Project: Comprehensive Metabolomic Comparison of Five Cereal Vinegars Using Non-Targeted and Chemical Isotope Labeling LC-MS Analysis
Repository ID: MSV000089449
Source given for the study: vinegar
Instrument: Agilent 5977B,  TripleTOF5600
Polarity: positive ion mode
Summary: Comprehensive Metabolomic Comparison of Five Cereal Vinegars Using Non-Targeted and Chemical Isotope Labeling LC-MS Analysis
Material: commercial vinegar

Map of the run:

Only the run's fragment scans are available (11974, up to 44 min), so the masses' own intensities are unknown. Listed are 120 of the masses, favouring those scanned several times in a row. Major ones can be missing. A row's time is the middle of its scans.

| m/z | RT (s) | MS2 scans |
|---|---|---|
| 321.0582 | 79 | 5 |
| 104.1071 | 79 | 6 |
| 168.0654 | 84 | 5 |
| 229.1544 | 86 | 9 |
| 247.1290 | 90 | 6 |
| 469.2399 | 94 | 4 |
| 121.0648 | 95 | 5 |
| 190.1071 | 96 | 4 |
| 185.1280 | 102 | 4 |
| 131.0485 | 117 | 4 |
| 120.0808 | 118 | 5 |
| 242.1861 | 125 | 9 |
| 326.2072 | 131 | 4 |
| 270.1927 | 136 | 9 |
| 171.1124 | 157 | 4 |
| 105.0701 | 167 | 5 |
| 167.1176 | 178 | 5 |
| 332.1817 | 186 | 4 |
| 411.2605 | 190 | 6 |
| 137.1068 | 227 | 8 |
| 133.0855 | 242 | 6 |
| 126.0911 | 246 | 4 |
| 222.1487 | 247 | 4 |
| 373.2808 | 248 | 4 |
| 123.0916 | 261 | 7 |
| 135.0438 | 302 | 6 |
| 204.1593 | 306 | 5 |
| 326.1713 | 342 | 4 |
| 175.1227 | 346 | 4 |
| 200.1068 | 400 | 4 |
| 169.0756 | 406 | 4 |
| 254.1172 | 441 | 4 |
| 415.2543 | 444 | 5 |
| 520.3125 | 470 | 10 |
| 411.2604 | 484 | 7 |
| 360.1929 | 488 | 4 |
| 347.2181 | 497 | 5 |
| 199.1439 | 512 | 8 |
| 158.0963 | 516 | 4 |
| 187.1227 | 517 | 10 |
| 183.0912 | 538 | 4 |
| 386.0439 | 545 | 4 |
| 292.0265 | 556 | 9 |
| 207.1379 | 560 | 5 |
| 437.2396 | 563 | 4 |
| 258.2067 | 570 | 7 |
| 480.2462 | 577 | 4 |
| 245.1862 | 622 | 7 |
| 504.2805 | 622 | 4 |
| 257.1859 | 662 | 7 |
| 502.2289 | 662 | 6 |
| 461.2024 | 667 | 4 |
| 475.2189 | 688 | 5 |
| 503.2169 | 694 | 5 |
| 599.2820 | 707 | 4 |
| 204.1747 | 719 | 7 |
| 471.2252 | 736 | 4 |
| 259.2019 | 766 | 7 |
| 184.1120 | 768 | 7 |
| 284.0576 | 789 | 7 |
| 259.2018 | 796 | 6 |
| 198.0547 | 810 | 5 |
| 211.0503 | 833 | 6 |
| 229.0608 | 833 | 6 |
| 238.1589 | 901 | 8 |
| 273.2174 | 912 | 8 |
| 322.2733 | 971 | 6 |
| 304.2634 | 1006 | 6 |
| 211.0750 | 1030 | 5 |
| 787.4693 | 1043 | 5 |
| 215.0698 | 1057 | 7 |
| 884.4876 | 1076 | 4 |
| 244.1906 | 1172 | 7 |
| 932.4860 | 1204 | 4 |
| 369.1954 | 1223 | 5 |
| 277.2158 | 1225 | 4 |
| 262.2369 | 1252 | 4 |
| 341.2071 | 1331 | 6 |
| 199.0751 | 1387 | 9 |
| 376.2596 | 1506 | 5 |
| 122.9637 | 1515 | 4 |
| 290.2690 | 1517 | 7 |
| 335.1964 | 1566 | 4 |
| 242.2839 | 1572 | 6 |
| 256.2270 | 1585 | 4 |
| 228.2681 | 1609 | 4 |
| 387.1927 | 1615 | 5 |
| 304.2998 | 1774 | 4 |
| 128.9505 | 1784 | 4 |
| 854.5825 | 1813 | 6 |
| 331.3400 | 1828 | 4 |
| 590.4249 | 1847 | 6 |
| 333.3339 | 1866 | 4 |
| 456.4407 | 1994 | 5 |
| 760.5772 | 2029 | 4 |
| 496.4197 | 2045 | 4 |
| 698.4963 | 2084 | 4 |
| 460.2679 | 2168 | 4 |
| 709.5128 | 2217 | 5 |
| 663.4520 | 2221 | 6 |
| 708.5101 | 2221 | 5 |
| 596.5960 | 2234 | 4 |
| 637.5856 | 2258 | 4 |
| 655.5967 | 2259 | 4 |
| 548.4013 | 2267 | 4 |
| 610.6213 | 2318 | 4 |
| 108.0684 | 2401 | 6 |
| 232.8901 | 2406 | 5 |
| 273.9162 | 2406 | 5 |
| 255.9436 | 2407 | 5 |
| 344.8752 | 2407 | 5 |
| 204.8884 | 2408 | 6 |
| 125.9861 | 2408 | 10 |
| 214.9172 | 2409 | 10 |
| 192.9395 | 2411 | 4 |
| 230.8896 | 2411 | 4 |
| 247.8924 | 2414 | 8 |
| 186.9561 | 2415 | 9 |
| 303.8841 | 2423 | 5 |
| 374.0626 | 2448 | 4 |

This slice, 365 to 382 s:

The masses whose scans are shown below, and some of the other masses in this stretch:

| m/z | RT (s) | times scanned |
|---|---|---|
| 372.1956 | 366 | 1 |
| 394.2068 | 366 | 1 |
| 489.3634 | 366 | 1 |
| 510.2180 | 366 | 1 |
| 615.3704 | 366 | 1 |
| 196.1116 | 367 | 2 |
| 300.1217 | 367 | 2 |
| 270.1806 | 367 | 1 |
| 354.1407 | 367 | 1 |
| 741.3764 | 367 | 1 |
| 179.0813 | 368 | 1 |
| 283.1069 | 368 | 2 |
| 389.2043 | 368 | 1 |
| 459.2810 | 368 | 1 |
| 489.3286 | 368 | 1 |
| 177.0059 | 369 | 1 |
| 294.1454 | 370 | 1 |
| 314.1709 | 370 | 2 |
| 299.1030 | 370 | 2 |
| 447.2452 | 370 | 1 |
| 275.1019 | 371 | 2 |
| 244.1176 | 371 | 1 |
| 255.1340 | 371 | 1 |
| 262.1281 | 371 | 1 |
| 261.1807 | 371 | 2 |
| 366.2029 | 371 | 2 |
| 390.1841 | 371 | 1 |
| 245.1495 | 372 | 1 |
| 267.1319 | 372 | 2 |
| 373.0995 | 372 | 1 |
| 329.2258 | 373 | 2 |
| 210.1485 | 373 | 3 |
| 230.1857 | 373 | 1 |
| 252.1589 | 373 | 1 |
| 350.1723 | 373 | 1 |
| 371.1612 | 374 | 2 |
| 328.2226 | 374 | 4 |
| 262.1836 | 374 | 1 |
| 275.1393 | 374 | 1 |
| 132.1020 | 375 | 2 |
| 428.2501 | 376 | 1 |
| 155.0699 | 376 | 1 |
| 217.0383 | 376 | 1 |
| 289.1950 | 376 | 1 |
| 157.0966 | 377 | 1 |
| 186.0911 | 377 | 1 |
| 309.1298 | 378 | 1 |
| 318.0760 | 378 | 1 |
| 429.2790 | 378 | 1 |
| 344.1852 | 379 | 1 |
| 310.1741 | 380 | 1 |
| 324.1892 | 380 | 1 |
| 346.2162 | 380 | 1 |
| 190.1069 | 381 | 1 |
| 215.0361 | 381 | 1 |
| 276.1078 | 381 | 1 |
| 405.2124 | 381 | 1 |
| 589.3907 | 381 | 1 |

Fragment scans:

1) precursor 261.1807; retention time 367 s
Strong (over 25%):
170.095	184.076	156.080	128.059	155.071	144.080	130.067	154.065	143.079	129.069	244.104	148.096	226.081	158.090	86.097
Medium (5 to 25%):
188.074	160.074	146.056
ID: Low-mass fragments fit 148.096 C6H14NO3+, 86.097 C5H12N+. Formula: undetermined. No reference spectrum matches.

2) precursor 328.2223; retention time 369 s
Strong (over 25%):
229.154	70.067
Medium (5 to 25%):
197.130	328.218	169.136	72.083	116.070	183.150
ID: [M+H]+ of C16H29N3O4; a weak lead is Diprotin B, CC(C)CC(NC(=O)C1CCCN1C(=O)C(N)C(C)C)C(=O)O or something close to it.
Annotated peaks: 116.070: C5H10NO2+; 183.150: C10H19N2O+; 197.130: C10H17N2O2+; 229.154: C11H21N2O3+ loss of C5H9NO
Structure candidates for C16H29N3O4 [M+H]+, most likely first: 0.23 Diprotin B, CC(C)CC(NC(=O)C1CCCN1C(=O)C(N)C(C)C)C(=O)O; 0.11 CCC(C)C(NC(=O)C1CCCN1C(=O)C(N)C(C)C)C(=O)O; 0.66 something else

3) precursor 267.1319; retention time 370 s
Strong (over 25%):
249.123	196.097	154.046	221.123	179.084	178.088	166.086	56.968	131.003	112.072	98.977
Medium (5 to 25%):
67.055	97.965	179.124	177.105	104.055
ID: Mass differences fit H2O to 249.123. Low-mass fragments fit 67.055 C5H7+. Formula: undetermined. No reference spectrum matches.

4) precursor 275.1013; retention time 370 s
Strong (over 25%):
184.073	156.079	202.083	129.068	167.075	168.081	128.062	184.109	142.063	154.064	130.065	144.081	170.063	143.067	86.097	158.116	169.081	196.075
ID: Low-mass fragments fit 144.081 C10H10N+, 86.097 C5H12N+. Formula: undetermined. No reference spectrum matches.

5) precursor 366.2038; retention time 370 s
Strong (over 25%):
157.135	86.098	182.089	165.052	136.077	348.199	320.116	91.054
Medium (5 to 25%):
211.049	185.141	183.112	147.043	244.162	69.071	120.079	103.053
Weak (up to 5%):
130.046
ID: Ion formula probably C18H28N3O5+. A better scan would help confirm this.
Annotated peaks: 69.071: C5H9+; 86.098: C5H12N+; 91.054: C7H7+; 136.077: C8H10NO+; 157.135: C8H17N2O+; 165.052: C4H9N2O5+; 183.112: C9H15N2O2+; 211.049: C9H9NO5+•
Structure candidates for C18H27N3O5 [M+H]+, most likely first: 0.19 Ile-Ala-Tyr, CCC(C)C(N)C(=O)NC(C)C(=O)NC(Cc1ccc(O)cc1)C(=O)O; 0.08 Leu-Ala-Tyr, CC(C)CC(N)C(=O)NC(C)C(=O)NC(Cc1ccc(O)cc1)C(=O)O; 0.05 Ala-Leu-Tyr, CC(C)CC(NC(=O)C(C)N)C(=O)NC(Cc1ccc(O)cc1)C(=O)O; 0.05 Ala-Ile-Tyr, CCC(C)C(NC(=O)C(C)N)C(=O)NC(Cc1ccc(O)cc1)C(=O)O; 0.63 something else

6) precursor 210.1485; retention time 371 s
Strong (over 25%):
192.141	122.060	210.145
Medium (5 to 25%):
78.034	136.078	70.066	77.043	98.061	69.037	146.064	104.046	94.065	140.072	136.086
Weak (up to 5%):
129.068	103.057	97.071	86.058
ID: Low-mass fragments fit 98.061 C5H8NO+, 94.065 C6H8N+, 78.034 C5H4N+, 70.066 C4H8N+. Formula: undetermined. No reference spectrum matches.

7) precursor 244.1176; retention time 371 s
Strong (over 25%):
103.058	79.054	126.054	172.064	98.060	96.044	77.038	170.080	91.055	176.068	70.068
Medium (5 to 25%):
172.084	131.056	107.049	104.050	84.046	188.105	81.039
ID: Ion formula probably C11H18NO5+. Another ion of the same compound would help confirm this.

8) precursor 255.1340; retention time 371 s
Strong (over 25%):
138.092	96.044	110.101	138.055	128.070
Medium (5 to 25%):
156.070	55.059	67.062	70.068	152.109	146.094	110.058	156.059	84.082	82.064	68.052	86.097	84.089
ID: Ion C12H19N2O4+, likely [M+H]+ of C12H18N2O4; structure open.
Annotated peaks: 86.097: C5H12N+; 96.044: C5H6NO+; 138.055: C7H8NO2+; 138.092: C8H12NO+

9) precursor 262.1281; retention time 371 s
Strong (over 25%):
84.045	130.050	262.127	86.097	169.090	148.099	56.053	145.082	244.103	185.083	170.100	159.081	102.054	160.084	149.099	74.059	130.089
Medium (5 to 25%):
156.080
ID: Mass differences fit C6H8O6 to 86.097. Low-mass fragments fit 130.050 C5H8NO3+, 102.054 C4H8NO2+, 86.097 C5H12N+, 84.045 C4H6NO+. Often a marker: 86.097 (leucine or isoleucine immonium), 84.045 (glutamate or glutamine fragment); isomers are possible. Formula: undetermined. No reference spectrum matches.

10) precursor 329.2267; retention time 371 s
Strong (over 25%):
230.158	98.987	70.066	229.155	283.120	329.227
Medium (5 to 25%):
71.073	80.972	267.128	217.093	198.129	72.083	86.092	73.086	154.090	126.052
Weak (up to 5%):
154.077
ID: The ion is C16H30N3O4+. The selected precursor is its M+1 isotope peak.

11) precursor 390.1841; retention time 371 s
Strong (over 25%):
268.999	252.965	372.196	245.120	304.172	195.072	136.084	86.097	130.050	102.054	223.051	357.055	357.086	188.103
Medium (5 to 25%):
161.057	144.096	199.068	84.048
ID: Low-mass fragments fit 130.050 C5H8NO3+, 86.097 C5H12N+. Often a marker: 86.097 (leucine or isoleucine immonium); isomers are possible. Formula: undetermined. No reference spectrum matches.

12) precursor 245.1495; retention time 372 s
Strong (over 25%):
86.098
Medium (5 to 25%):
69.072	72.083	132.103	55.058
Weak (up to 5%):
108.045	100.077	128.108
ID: Ion C11H21N2O4+, likely [M+H]+ of C11H20N2O4; structure open.
Annotated peaks: 86.098: C5H12N+; 100.077: C5H10NO+; 108.045: C6H6NO+; 128.108: C7H14NO+; 132.103: C6H14NO2+

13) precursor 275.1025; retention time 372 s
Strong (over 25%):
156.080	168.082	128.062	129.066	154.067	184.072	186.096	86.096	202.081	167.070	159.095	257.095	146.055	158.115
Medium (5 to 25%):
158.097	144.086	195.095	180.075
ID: Low-mass fragments fit 158.097 C11H12N+, 156.080 C11H10N+. Formula: undetermined. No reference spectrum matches.

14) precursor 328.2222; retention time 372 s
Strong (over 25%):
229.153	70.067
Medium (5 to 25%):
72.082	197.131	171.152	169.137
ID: Ion formula probably C16H30N3O4+. The call may need more than this one scan.
Annotated peaks: 72.082: C4H10N+; 229.153: C11H21N2O3+ loss of C5H9NO

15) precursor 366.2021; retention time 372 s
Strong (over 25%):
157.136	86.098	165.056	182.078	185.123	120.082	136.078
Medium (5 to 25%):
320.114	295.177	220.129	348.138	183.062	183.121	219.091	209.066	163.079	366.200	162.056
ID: Ion formula probably C18H28N3O5+.

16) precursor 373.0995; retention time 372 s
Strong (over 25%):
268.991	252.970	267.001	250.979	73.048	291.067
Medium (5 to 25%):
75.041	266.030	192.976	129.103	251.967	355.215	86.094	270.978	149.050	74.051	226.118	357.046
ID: Formula: undetermined. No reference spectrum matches.

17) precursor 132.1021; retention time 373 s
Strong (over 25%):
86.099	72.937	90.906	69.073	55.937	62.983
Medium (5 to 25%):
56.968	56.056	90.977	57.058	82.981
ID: The ion is C6H14NO2+. May be an in-source fragment. Some main peaks are unassigned, so the spectrum may be mixed.

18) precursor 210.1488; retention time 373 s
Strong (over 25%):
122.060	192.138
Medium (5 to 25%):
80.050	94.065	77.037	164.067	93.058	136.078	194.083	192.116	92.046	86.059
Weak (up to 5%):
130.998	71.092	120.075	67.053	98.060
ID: Ion C12H20NO2+, likely [M+H]+ of C12H19NO2; structure open.
Annotated peaks: 80.050: C5H6N+; 86.059: C4H8NO+; 94.065: C6H8N+; 98.060: C5H8NO+; 122.060: C7H8NO+ loss of C5H12O; 192.138: C12H18NO+ loss of H2O

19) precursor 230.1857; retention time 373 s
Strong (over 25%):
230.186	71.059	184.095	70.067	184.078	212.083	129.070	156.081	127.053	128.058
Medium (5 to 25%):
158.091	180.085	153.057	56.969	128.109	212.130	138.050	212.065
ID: Formula: undetermined. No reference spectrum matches.

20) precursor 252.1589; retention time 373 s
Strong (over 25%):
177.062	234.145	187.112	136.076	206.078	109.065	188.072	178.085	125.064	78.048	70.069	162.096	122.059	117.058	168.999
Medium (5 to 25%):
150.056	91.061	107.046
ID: Formula: undetermined. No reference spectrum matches.

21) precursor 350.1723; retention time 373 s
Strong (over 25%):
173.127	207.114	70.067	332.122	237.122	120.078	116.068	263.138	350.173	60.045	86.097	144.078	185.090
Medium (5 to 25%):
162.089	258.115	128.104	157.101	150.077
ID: Ion formula probably C17H24N3O5+. The call may need more than this one scan.

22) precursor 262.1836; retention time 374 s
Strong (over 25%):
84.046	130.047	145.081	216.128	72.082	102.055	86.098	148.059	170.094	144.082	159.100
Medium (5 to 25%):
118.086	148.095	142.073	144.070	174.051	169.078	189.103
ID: Low-mass fragments fit 118.086 C5H12NO2+, 102.055 C4H8NO2+, 86.098 C5H12N+, 72.082 C4H10N+. Often a marker: 86.098 (leucine or isoleucine immonium); isomers are possible. Formula: undetermined. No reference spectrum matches.

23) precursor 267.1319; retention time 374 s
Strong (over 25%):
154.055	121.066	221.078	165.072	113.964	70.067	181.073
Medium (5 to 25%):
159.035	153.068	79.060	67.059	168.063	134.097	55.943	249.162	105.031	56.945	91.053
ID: Formula: undetermined. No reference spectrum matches.

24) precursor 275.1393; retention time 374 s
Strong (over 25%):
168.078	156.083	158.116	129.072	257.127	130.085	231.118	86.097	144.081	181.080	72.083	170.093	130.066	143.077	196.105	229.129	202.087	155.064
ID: Ion C15H19N2O3+, likely [M+H]+ of C15H18N2O3; structure open. Some main peaks are unassigned, so the spectrum may be mixed.

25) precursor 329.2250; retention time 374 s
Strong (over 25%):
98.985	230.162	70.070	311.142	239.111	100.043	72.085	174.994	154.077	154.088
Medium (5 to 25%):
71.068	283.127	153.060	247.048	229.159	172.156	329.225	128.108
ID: The ion is C16H30N3O4+. The selected precursor is its M+1 isotope peak.

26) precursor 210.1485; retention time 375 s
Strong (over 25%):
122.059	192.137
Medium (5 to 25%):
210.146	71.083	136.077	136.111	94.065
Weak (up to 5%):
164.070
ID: Mass differences fit H2O to 192.137. Low-mass fragments fit 94.065 C6H8N+. Formula: undetermined. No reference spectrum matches.

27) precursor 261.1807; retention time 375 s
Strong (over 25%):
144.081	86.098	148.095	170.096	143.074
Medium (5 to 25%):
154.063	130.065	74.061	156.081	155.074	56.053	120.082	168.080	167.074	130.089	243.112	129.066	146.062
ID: Formula: undetermined. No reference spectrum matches.

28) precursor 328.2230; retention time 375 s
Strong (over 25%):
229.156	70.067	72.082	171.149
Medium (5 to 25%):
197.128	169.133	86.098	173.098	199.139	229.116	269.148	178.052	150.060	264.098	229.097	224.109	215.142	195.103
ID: [M+H]+ of C16H29N3O4; a weak lead is Diprotin B, CC(C)CC(NC(=O)C1CCCN1C(=O)C(N)C(C)C)C(=O)O or something close to it.
Annotated peaks: 72.082: C4H10N+; 169.133: C9H17N2O+; 171.149: C9H19N2O+; 195.103: C11H15O3+; 197.128: C10H17N2O2+; 229.156: C11H21N2O3+ loss of C5H9NO
Structure candidates for C16H29N3O4 [M+H]+, most likely first: 0.22 Diprotin B, CC(C)CC(NC(=O)C1CCCN1C(=O)C(N)C(C)C)C(=O)O; 0.11 CCC(C)C(NC(=O)C1CCCN1C(=O)C(N)C(C)C)C(=O)O; 0.67 something else

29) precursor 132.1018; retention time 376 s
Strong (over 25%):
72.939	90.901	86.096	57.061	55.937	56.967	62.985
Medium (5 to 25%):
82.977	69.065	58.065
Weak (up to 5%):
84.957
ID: The ion is C6H14NO2+. Some main peaks are unassigned, so the spectrum may be mixed.

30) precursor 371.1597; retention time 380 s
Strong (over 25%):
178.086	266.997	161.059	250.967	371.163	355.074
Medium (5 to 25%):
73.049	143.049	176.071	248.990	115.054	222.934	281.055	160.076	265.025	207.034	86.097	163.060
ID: Low-mass fragments fit 115.054 C9H7+, 86.097 C5H12N+. Formula: undetermined. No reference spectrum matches.

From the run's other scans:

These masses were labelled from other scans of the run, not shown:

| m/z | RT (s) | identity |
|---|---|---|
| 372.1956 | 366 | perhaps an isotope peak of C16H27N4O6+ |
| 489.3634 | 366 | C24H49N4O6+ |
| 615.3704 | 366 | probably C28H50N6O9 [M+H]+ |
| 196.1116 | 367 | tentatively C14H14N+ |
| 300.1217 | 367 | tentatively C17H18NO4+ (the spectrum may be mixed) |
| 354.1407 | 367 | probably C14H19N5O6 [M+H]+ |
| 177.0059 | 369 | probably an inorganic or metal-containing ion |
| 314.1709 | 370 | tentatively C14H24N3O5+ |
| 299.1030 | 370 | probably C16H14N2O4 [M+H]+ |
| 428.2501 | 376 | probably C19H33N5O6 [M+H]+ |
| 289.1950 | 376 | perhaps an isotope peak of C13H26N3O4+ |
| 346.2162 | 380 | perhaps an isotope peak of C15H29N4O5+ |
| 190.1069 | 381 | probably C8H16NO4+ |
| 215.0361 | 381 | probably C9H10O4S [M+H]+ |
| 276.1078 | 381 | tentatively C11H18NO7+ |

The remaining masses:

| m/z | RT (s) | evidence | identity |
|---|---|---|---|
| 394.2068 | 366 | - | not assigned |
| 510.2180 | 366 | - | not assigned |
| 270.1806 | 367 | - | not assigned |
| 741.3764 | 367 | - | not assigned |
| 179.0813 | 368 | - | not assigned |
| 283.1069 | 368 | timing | probably [M+K]+ of the molecule that gives 245.1495 (C11H20N2O4) |
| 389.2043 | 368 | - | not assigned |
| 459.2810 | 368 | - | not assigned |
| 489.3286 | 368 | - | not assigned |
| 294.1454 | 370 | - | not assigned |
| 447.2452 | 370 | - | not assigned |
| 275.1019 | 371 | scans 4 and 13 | not assigned |
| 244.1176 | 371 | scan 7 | tentatively C11H18NO5+ |
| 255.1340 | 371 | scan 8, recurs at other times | probably C12H18N2O4 [M+H]+ (perhaps background, or a peak's tail) |
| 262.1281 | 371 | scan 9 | not assigned |
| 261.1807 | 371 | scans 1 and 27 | not assigned |
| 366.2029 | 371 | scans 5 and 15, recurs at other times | tentatively C18H28N3O5+ (perhaps background, or a peak's tail) |
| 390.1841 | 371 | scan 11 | not assigned |
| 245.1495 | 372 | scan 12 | probably C11H20N2O4 [M+H]+ |
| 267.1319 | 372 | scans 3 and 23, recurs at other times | not assigned (perhaps background, or a peak's tail) |
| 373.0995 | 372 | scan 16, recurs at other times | not assigned (perhaps background, or a peak's tail) |
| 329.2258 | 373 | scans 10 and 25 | perhaps an isotope peak of C16H30N3O4+ |
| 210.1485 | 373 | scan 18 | probably C12H19NO2 [M+H]+ |
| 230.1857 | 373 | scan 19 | not assigned |
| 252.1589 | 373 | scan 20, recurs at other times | not assigned (perhaps background, or a peak's tail) |
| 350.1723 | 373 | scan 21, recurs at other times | tentatively C17H24N3O5+ (perhaps background, or a peak's tail) |
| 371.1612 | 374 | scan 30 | not assigned |
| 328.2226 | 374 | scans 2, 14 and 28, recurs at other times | tentatively Diprotin B or an isomer, C16H29N3O4 [M+H]+ (perhaps background, or a peak's tail) |
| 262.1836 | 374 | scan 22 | not assigned |
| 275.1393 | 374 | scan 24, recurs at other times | probably C15H18N2O3 [M+H]+ (the spectrum may be mixed) (perhaps background, or a peak's tail) |
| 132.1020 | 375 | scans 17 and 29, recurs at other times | probably C6H14NO2+ (the spectrum may be mixed) (perhaps background, or a peak's tail) |
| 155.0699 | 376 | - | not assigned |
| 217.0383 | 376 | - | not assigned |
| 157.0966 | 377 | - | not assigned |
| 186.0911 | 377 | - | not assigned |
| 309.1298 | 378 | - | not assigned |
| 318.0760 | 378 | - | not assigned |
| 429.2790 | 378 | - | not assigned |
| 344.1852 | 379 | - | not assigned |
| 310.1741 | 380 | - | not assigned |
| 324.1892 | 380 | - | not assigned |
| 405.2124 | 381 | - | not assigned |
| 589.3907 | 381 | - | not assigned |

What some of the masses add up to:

- At 372 s, 2 masses probably come from one molecule, C11H20N2O4: 245.1495 [M+H]+ and 283.1069 [M+K]+.